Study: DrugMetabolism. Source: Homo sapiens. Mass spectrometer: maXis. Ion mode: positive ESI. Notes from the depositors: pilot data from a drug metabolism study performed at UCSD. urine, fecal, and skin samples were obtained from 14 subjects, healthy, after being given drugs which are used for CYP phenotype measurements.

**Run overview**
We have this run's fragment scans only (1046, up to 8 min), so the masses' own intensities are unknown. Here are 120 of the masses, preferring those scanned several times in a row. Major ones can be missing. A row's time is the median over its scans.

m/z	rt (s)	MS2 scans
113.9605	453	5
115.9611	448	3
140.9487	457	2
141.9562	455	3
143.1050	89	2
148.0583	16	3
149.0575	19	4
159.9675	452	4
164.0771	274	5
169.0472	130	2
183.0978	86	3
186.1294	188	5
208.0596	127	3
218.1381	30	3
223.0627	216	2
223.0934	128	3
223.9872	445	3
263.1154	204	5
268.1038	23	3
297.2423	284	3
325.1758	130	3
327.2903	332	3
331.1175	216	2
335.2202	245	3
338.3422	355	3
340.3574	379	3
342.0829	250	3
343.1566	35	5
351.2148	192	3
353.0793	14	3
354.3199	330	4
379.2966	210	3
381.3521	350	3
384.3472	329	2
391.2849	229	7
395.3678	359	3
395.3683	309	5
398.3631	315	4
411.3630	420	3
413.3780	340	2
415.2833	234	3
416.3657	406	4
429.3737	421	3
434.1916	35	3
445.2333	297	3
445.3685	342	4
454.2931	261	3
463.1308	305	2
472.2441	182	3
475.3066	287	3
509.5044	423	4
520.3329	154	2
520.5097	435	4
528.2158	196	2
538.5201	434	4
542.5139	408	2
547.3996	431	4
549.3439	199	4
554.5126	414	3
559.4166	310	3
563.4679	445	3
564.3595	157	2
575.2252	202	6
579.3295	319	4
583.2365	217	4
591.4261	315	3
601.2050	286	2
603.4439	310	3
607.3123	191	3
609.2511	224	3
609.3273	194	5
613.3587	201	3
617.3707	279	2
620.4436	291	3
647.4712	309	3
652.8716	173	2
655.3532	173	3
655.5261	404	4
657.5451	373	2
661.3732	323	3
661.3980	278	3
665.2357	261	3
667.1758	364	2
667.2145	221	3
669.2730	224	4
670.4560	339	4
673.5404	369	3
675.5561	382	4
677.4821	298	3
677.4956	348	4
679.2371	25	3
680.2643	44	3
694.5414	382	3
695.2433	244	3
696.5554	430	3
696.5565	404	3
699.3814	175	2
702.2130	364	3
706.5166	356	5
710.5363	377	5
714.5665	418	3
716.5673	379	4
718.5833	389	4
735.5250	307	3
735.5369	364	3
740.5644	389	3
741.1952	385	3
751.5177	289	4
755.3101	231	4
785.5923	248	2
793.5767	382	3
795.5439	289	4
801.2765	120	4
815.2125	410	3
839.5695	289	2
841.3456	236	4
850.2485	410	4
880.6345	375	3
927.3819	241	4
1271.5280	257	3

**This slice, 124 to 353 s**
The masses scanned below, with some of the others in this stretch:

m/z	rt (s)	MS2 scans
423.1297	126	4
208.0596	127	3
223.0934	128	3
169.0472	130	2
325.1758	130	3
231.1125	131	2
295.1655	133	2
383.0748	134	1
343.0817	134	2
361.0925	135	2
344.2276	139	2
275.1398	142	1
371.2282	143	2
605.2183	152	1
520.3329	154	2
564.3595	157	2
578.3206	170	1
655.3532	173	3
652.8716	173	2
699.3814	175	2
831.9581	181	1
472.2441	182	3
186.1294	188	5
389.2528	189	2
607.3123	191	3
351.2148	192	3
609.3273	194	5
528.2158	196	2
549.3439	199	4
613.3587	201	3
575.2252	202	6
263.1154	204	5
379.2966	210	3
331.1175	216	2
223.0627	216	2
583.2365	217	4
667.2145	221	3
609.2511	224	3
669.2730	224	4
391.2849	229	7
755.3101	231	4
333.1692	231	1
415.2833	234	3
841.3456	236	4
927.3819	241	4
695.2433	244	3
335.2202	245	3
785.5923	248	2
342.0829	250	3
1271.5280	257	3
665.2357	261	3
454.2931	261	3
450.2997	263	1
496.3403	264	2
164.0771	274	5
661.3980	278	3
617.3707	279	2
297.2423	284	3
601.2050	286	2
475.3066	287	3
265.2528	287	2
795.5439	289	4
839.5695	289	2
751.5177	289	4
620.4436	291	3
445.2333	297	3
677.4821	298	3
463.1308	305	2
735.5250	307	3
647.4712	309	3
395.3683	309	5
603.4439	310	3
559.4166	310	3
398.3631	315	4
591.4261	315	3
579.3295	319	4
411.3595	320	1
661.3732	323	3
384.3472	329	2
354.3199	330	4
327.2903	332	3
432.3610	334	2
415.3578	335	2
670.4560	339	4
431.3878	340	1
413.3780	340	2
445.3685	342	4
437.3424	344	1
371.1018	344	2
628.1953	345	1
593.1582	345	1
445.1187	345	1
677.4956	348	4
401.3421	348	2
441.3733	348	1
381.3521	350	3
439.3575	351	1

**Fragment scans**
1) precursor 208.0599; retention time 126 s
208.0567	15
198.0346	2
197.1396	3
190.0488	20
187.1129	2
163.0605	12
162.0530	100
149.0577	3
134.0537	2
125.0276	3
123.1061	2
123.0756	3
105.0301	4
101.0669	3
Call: Ion C10H10NO4+, likely [M+H]+ of C10H9NO4; structure open. A better scan would help confirm this.
Peaks:
  190.0488 C10H8NO3+ loss of H2O
  162.0530 C9H8NO2+ loss of CH2O2

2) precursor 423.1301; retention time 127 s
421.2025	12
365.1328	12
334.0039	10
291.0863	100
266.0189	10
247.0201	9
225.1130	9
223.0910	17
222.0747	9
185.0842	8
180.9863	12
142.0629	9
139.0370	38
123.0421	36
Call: Tentatively Oc1ccc(C2Oc3cc(OC4OCC(O)C(O)C4O)cc(O)c3CC2O)cc1O or a related isomer (C20H22O10, [M+H]+). Class: Flavonoids.
Structure candidates for C20H22O10 [M+H]+, most likely first:
  Oc1ccc(C2Oc3cc(OC4OCC(O)C(O)C4O)cc(O)c3CC2O)cc1O: 21%
  OCC1OC(Oc2cc(O)c3c(c2)OC(c2ccc(O)c(O)c2)C(O)C3)C(O)C1O: 10%
  not listed: 69%
Peaks:
  291.0863 C15H15O6+
  247.0201 C12H7O6+
  225.1130 C12H17O4+
  139.0370 C7H7O3+
  123.0421 C7H7O2+

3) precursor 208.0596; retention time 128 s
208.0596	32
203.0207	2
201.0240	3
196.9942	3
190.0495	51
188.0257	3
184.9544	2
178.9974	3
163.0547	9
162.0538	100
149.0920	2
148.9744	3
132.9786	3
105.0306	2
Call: Ion C10H10NO4+, likely [M+H]+ of C10H9NO4; structure open. A better scan would help confirm this.
Peaks:
  208.0596 precursor
  190.0495 C10H8NO3+ loss of H2O
  162.0538 C9H8NO2+ loss of CH2O2

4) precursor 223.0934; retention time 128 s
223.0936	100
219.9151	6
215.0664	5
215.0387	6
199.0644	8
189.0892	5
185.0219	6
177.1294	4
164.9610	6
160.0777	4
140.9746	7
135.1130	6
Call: Ion formula probably C10H16NaO4+. A better scan would help confirm this.

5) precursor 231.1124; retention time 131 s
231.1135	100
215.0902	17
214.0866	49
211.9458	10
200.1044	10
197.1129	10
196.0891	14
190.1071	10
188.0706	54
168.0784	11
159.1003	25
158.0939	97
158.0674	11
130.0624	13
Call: Ion C13H15N2O2+, likely [M+H]+ of C13H14N2O2; structure open.

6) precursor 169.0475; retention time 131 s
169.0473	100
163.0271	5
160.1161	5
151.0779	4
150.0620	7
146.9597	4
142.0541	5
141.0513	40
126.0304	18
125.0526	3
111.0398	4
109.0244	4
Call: Ion formula probably C8H9O4+. A better scan would help confirm this.

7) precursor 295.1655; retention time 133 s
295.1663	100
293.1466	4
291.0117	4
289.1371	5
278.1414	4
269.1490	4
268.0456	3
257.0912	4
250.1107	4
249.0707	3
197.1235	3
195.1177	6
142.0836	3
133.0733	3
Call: The ion is C15H23N2O4+. A better scan would help confirm this.

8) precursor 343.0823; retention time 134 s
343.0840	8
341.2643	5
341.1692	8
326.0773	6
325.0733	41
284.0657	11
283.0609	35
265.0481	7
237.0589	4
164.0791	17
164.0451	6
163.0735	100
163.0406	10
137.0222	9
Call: Ion formula probably C18H15O7+. A better scan would help confirm this.
Peaks:
  283.0609 C16H11O5+ loss of C2H4O2
  265.0481 C16H9O4+ loss of C2H6O3
  163.0735 C10H11O2+
  137.0222 C7H5O3+

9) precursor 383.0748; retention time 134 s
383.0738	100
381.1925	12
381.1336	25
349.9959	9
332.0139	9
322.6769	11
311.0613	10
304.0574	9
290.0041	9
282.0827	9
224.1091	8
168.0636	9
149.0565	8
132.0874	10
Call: Ion formula probably C18H16NaO8+. Another ion of the same compound would help confirm this.

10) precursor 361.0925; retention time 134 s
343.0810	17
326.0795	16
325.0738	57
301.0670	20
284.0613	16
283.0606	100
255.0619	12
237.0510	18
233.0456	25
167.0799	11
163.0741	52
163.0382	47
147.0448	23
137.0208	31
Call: Ion formula probably C18H17O8+.
Peaks:
  343.0810 C18H15O7+ loss of H2O
  301.0670 C16H13O6+ loss of C2H4O2
  283.0606 C16H11O5+ loss of C2H6O3
  255.0619 C15H11O4+
  237.0510 C15H9O3+
  233.0456 C12H9O5+
  163.0741 C10H11O2+
  163.0382 C9H7O3+
  147.0448 C9H7O2+

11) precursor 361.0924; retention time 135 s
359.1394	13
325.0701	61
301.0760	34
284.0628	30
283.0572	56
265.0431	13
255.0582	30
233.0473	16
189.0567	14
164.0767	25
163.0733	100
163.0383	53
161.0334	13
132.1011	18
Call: Ion formula probably C18H17O8+. A better scan would help confirm this.
Peaks:
  325.0701 C18H13O6+ loss of 2 H2O
  283.0572 C16H11O5+ loss of C2H6O3
  163.0733 C10H11O2+
  163.0383 C9H7O3+

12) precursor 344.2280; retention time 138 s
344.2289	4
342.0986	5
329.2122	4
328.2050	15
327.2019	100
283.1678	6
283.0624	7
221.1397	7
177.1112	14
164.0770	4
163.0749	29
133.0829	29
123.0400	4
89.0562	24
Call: Best structure, with high confidence: heptaethylene glycol, OCCOCCOCCOCCOCCOCCOCCO (C14H30O8, [M+NH4]+). A better scan would help confirm this.
Structure candidates for C14H30O8 [M+NH4]+, most likely first:
  heptaethylene glycol, OCCOCCOCCOCCOCCOCCOCCO: 90%
  not listed: 10%
Peaks:
  344.2289 precursor
  327.2019 C14H31O8+ loss of NH3
  177.1112 C8H17O4+ (*CCOCCOCCOCCO)
  163.0749 C10H11O2+

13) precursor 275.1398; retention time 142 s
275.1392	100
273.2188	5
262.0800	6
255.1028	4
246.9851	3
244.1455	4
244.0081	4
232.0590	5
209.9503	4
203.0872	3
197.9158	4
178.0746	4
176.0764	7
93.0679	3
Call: Ion formula probably C15H19N2O3+. A better scan would help confirm this.

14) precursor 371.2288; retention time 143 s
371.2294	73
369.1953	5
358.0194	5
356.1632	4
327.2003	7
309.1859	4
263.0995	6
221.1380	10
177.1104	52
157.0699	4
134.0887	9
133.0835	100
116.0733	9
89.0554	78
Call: The ion is C16H35O9+. A better scan would help confirm this. Much of the strong signal is not assigned to this ion.

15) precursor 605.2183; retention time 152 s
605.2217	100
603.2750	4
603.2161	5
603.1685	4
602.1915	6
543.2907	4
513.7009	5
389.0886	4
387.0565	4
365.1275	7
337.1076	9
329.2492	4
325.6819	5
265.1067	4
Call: Ion formula probably C28H38NaO13+. A better scan would help confirm this.

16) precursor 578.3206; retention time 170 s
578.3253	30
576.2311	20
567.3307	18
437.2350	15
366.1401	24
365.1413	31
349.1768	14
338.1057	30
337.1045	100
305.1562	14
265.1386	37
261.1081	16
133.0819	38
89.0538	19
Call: Ion formula probably C28H44N5O8+. Another ion of the same compound would help confirm this.
Peaks:
  437.2350 C21H33N4O6+
  366.1401 C15H20N5O6+
  365.1413 C16H21N4O6+
  349.1768 C18H25N2O5+
  337.1045 C15H17N2O7+
  265.1386 C10H21N2O6+
  261.1081 C10H17N2O6+

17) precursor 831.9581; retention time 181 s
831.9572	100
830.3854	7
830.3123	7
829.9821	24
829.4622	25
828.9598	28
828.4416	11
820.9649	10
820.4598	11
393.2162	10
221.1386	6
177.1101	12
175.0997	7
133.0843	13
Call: Formula: undetermined. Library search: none.

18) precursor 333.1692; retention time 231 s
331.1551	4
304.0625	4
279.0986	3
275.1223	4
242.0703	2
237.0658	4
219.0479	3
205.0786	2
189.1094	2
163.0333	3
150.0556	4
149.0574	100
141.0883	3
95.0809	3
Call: Ion formula probably C17H26NaO5+. Another ion of the same compound would help confirm this.
Peaks:
  275.1223 C14H20NaO4+ loss of C3H6O

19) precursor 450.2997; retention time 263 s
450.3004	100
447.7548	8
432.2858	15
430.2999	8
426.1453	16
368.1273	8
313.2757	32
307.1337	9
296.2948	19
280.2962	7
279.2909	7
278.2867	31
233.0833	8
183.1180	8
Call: Ion formula probably C22H45NO6P+. A better scan would help confirm this.

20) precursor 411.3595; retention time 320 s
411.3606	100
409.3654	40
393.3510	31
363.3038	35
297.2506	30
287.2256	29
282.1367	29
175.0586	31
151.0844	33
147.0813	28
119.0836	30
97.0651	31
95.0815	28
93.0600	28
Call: The ion is C29H47O+. A better scan would help confirm this. Much of the strong signal is not assigned to this ion.

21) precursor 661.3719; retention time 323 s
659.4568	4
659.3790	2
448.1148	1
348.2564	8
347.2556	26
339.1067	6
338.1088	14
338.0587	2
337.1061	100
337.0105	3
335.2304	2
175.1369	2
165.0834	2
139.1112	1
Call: Tentative formulas, best first: C33H58O11P+, score 0.16. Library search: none.

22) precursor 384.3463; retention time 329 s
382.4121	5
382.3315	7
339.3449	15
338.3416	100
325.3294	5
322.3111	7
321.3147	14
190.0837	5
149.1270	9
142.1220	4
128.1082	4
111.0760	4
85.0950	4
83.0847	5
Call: The ion is C23H46NO3+.
Peaks:
  338.3416 C22H44NO+ loss of CH2O2
  322.3111 C21H40NO+ loss of C2H6O2
  321.3147 C22H41O+ loss of CH5NO2
  142.1220 C8H16NO+
  83.0847 C6H11+

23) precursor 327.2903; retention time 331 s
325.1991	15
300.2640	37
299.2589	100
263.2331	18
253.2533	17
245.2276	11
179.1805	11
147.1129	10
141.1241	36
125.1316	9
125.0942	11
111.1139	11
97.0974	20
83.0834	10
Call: Ion C20H39O3+, likely [M+H]+ of C20H38O3; structure open.
Structure candidates for C20H38O3 [M+H]+, most likely first:
  ethyl 10-oxooctadecanoate, CCCCCCCCC(=O)CCCCCCCCC(=O)OCC: 25%
  not listed: 75%
Peaks:
  299.2589 C18H35O3+ loss of C2H4
  263.2331 C18H31O+
  253.2533 C17H33O+ loss of C3H6O2
  245.2276 C18H29+
  179.1805 C13H23+
  125.1316 C9H17+
  125.0942 C8H13O+

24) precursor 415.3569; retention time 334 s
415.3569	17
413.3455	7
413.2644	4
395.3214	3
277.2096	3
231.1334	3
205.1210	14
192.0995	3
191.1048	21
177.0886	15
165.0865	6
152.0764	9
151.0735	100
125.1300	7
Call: Ion formula probably C28H47O2+. Class: Prenol lipids. A better scan would help confirm this.
Structure candidates for C28H46O2 [M+H]+, most likely first:
  CC(C)=CCCC(C)CCCC(C)CCCC1(C)CCc2cc(O)c(C)c(C)c2O1: 23%
  CC(C)=CCCC(C)CCCC(C)CCCC1(C)CCc2c(C)c(O)cc(C)c2O1: 11%
  not listed: 66%
Peaks:
  415.3569 precursor
  205.1210 C13H17O2+
  191.1048 C12H15O2+
  177.0886 C11H13O2+
  151.0735 C9H11O2+

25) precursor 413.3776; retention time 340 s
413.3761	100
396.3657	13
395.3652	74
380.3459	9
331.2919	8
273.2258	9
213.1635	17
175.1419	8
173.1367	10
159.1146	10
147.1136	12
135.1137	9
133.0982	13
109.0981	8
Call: Ion formula probably C29H49O+.
Structure candidates for C29H48O [M+H]+, most likely first:
  Vitamin D5, C=C1CCC(O)CC1=CC=C1CCCC2(C)C1CCC2C(C)CCC(CC)C(C)C: 10%
  4,4-dimethyl-8,14-cholestadien-3beta-ol, CC(C)CCCC(C)C1CC=C2C3=C(CCC21C)C1(C)CCC(O)C(C)(C)C1CC3: 5%
  not listed: 85%
Peaks:
  413.3761 precursor
  395.3652 C29H47+ loss of H2O
  213.1635 C16H21+
  159.1146 C12H15+

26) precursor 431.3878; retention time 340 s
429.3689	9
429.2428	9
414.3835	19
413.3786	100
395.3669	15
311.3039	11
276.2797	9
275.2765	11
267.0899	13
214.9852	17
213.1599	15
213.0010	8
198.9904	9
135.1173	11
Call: Ion formula probably C29H51O2+.
Peaks:
  413.3786 C29H49O+ loss of H2O
  395.3669 C29H47+ loss of 2 H2O
  135.1173 C10H15+

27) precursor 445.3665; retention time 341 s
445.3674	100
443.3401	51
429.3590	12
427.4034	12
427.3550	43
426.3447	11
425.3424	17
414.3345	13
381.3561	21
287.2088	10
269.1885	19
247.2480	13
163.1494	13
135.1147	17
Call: Ion formula probably C29H49O3+.

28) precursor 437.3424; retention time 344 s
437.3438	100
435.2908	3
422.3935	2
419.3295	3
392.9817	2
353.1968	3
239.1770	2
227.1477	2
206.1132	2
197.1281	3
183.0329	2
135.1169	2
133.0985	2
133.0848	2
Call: Ion formula probably C30H45O2+. A better scan would help confirm this.

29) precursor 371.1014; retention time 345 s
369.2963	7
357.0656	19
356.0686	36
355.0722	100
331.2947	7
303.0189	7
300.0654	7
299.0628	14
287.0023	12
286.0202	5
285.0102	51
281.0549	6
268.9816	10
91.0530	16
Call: Reads as siloxane background ion.

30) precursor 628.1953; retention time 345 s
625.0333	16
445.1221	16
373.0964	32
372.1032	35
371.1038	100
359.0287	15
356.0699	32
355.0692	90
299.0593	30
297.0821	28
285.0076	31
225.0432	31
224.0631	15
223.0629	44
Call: Reads as siloxane background ion.

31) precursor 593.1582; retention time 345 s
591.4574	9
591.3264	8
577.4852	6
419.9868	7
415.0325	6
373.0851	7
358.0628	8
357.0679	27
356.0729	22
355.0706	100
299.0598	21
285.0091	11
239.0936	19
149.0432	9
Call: Reads as siloxane background ion. A better scan would help confirm this.

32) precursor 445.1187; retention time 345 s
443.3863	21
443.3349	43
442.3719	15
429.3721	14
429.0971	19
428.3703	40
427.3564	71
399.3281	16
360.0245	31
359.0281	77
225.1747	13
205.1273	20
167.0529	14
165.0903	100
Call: Reads as siloxane background ion. A better scan would help confirm this.

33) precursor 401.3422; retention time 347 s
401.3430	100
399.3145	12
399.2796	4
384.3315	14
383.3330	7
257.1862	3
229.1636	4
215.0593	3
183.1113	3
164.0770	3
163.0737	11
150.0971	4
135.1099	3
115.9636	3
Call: Ion formula probably C27H45O2+.

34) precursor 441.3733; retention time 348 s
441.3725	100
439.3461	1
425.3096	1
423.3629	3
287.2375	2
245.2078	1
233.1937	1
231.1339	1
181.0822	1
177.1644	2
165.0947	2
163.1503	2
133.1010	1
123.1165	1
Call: The ion is C30H49O2+.

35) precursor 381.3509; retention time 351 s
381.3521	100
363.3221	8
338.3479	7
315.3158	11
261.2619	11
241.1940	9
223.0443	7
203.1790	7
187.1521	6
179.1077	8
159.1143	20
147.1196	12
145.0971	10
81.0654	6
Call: Ion formula probably C28H45+. A better scan would help confirm this.

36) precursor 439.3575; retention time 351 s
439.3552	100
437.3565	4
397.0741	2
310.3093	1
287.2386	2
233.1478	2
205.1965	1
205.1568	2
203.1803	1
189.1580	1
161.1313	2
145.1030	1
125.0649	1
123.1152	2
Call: Ion formula probably C30H47O2+.

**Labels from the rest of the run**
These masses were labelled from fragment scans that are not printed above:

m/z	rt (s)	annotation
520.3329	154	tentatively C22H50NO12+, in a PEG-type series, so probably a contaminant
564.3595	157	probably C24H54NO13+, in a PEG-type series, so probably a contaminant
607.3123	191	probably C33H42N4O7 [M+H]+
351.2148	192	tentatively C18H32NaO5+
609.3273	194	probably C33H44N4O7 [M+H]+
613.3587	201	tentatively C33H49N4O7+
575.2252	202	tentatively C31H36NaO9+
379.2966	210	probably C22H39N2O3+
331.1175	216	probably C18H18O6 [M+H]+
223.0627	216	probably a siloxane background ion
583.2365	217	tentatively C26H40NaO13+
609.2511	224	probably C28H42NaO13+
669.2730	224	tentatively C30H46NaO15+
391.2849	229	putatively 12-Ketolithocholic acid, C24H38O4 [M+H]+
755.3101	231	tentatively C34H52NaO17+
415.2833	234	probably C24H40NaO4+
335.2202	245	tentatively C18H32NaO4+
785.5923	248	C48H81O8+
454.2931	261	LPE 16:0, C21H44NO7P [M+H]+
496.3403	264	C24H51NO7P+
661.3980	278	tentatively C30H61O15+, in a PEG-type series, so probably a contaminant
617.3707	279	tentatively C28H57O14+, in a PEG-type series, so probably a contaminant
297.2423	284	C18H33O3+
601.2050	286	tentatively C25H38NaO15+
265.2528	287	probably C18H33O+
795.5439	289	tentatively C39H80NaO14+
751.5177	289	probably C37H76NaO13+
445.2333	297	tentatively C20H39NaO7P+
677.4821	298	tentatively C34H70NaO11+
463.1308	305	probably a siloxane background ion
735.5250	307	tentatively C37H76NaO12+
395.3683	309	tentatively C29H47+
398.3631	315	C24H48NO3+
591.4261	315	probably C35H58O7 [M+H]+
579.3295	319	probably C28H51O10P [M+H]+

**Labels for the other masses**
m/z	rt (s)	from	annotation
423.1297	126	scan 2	tentatively Oc1ccc(C2Oc3cc(OC4OCC(O)C(O)C4O)cc(O)c3CC2O)cc1O or an isomer, C20H22O10 [M+H]+
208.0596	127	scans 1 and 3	probably C10H9NO4 [M+H]+
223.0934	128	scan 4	tentatively C10H16NaO4+
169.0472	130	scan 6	tentatively C8H9O4+
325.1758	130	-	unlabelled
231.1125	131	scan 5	probably C13H14N2O2 [M+H]+
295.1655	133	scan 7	probably C15H23N2O4+
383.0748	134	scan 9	tentatively C18H16NaO8+
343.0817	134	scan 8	tentatively C18H15O7+
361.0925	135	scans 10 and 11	tentatively C18H17O8+
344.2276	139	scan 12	likely heptaethylene glycol, C14H30O8 [M+NH4]+, usually a lab contaminant
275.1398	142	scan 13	tentatively C15H19N2O3+
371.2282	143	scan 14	probably C16H35O9+ (the spectrum may be mixed), in a PEG-type series, so probably a contaminant
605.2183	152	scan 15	tentatively C28H38NaO13+
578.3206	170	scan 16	tentatively C28H44N5O8+
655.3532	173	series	probably a PEG-type polymer or detergent, one of a series with steps of C2H4O
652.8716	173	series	probably a PEG-type polymer or detergent, one of a series with steps of C2H4O
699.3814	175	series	probably a PEG-type polymer or detergent, one of a series with steps of C2H4O
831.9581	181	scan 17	unlabelled
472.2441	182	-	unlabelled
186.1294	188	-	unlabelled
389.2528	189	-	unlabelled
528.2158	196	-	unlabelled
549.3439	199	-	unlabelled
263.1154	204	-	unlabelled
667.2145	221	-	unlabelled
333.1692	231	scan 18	tentatively C17H26NaO5+
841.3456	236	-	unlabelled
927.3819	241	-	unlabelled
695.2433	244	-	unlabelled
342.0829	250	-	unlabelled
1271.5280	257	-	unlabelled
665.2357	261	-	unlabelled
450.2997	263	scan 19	tentatively C22H45NO6P+
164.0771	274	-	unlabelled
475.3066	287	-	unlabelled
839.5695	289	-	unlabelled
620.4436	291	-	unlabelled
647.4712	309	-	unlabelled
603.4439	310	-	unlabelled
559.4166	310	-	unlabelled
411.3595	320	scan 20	probably C29H47O+ (the spectrum may be mixed)
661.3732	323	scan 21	unlabelled
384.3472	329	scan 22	C23H46NO3+
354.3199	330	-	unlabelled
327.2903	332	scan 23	probably C20H38O3 [M+H]+
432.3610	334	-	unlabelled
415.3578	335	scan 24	tentatively C28H47O2+
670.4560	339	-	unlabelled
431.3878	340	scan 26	tentatively C29H51O2+
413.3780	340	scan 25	tentatively C29H49O+
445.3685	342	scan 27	tentatively C29H49O3+
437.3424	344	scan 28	tentatively C30H45O2+
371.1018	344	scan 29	probably a siloxane background ion
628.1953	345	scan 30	probably a siloxane background ion
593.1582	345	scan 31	probably a siloxane background ion
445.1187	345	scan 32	probably a siloxane background ion
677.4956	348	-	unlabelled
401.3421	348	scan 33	tentatively C27H45O2+
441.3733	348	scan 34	probably C30H49O2+
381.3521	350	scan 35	tentatively C28H45+
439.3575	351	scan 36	tentatively C30H47O2+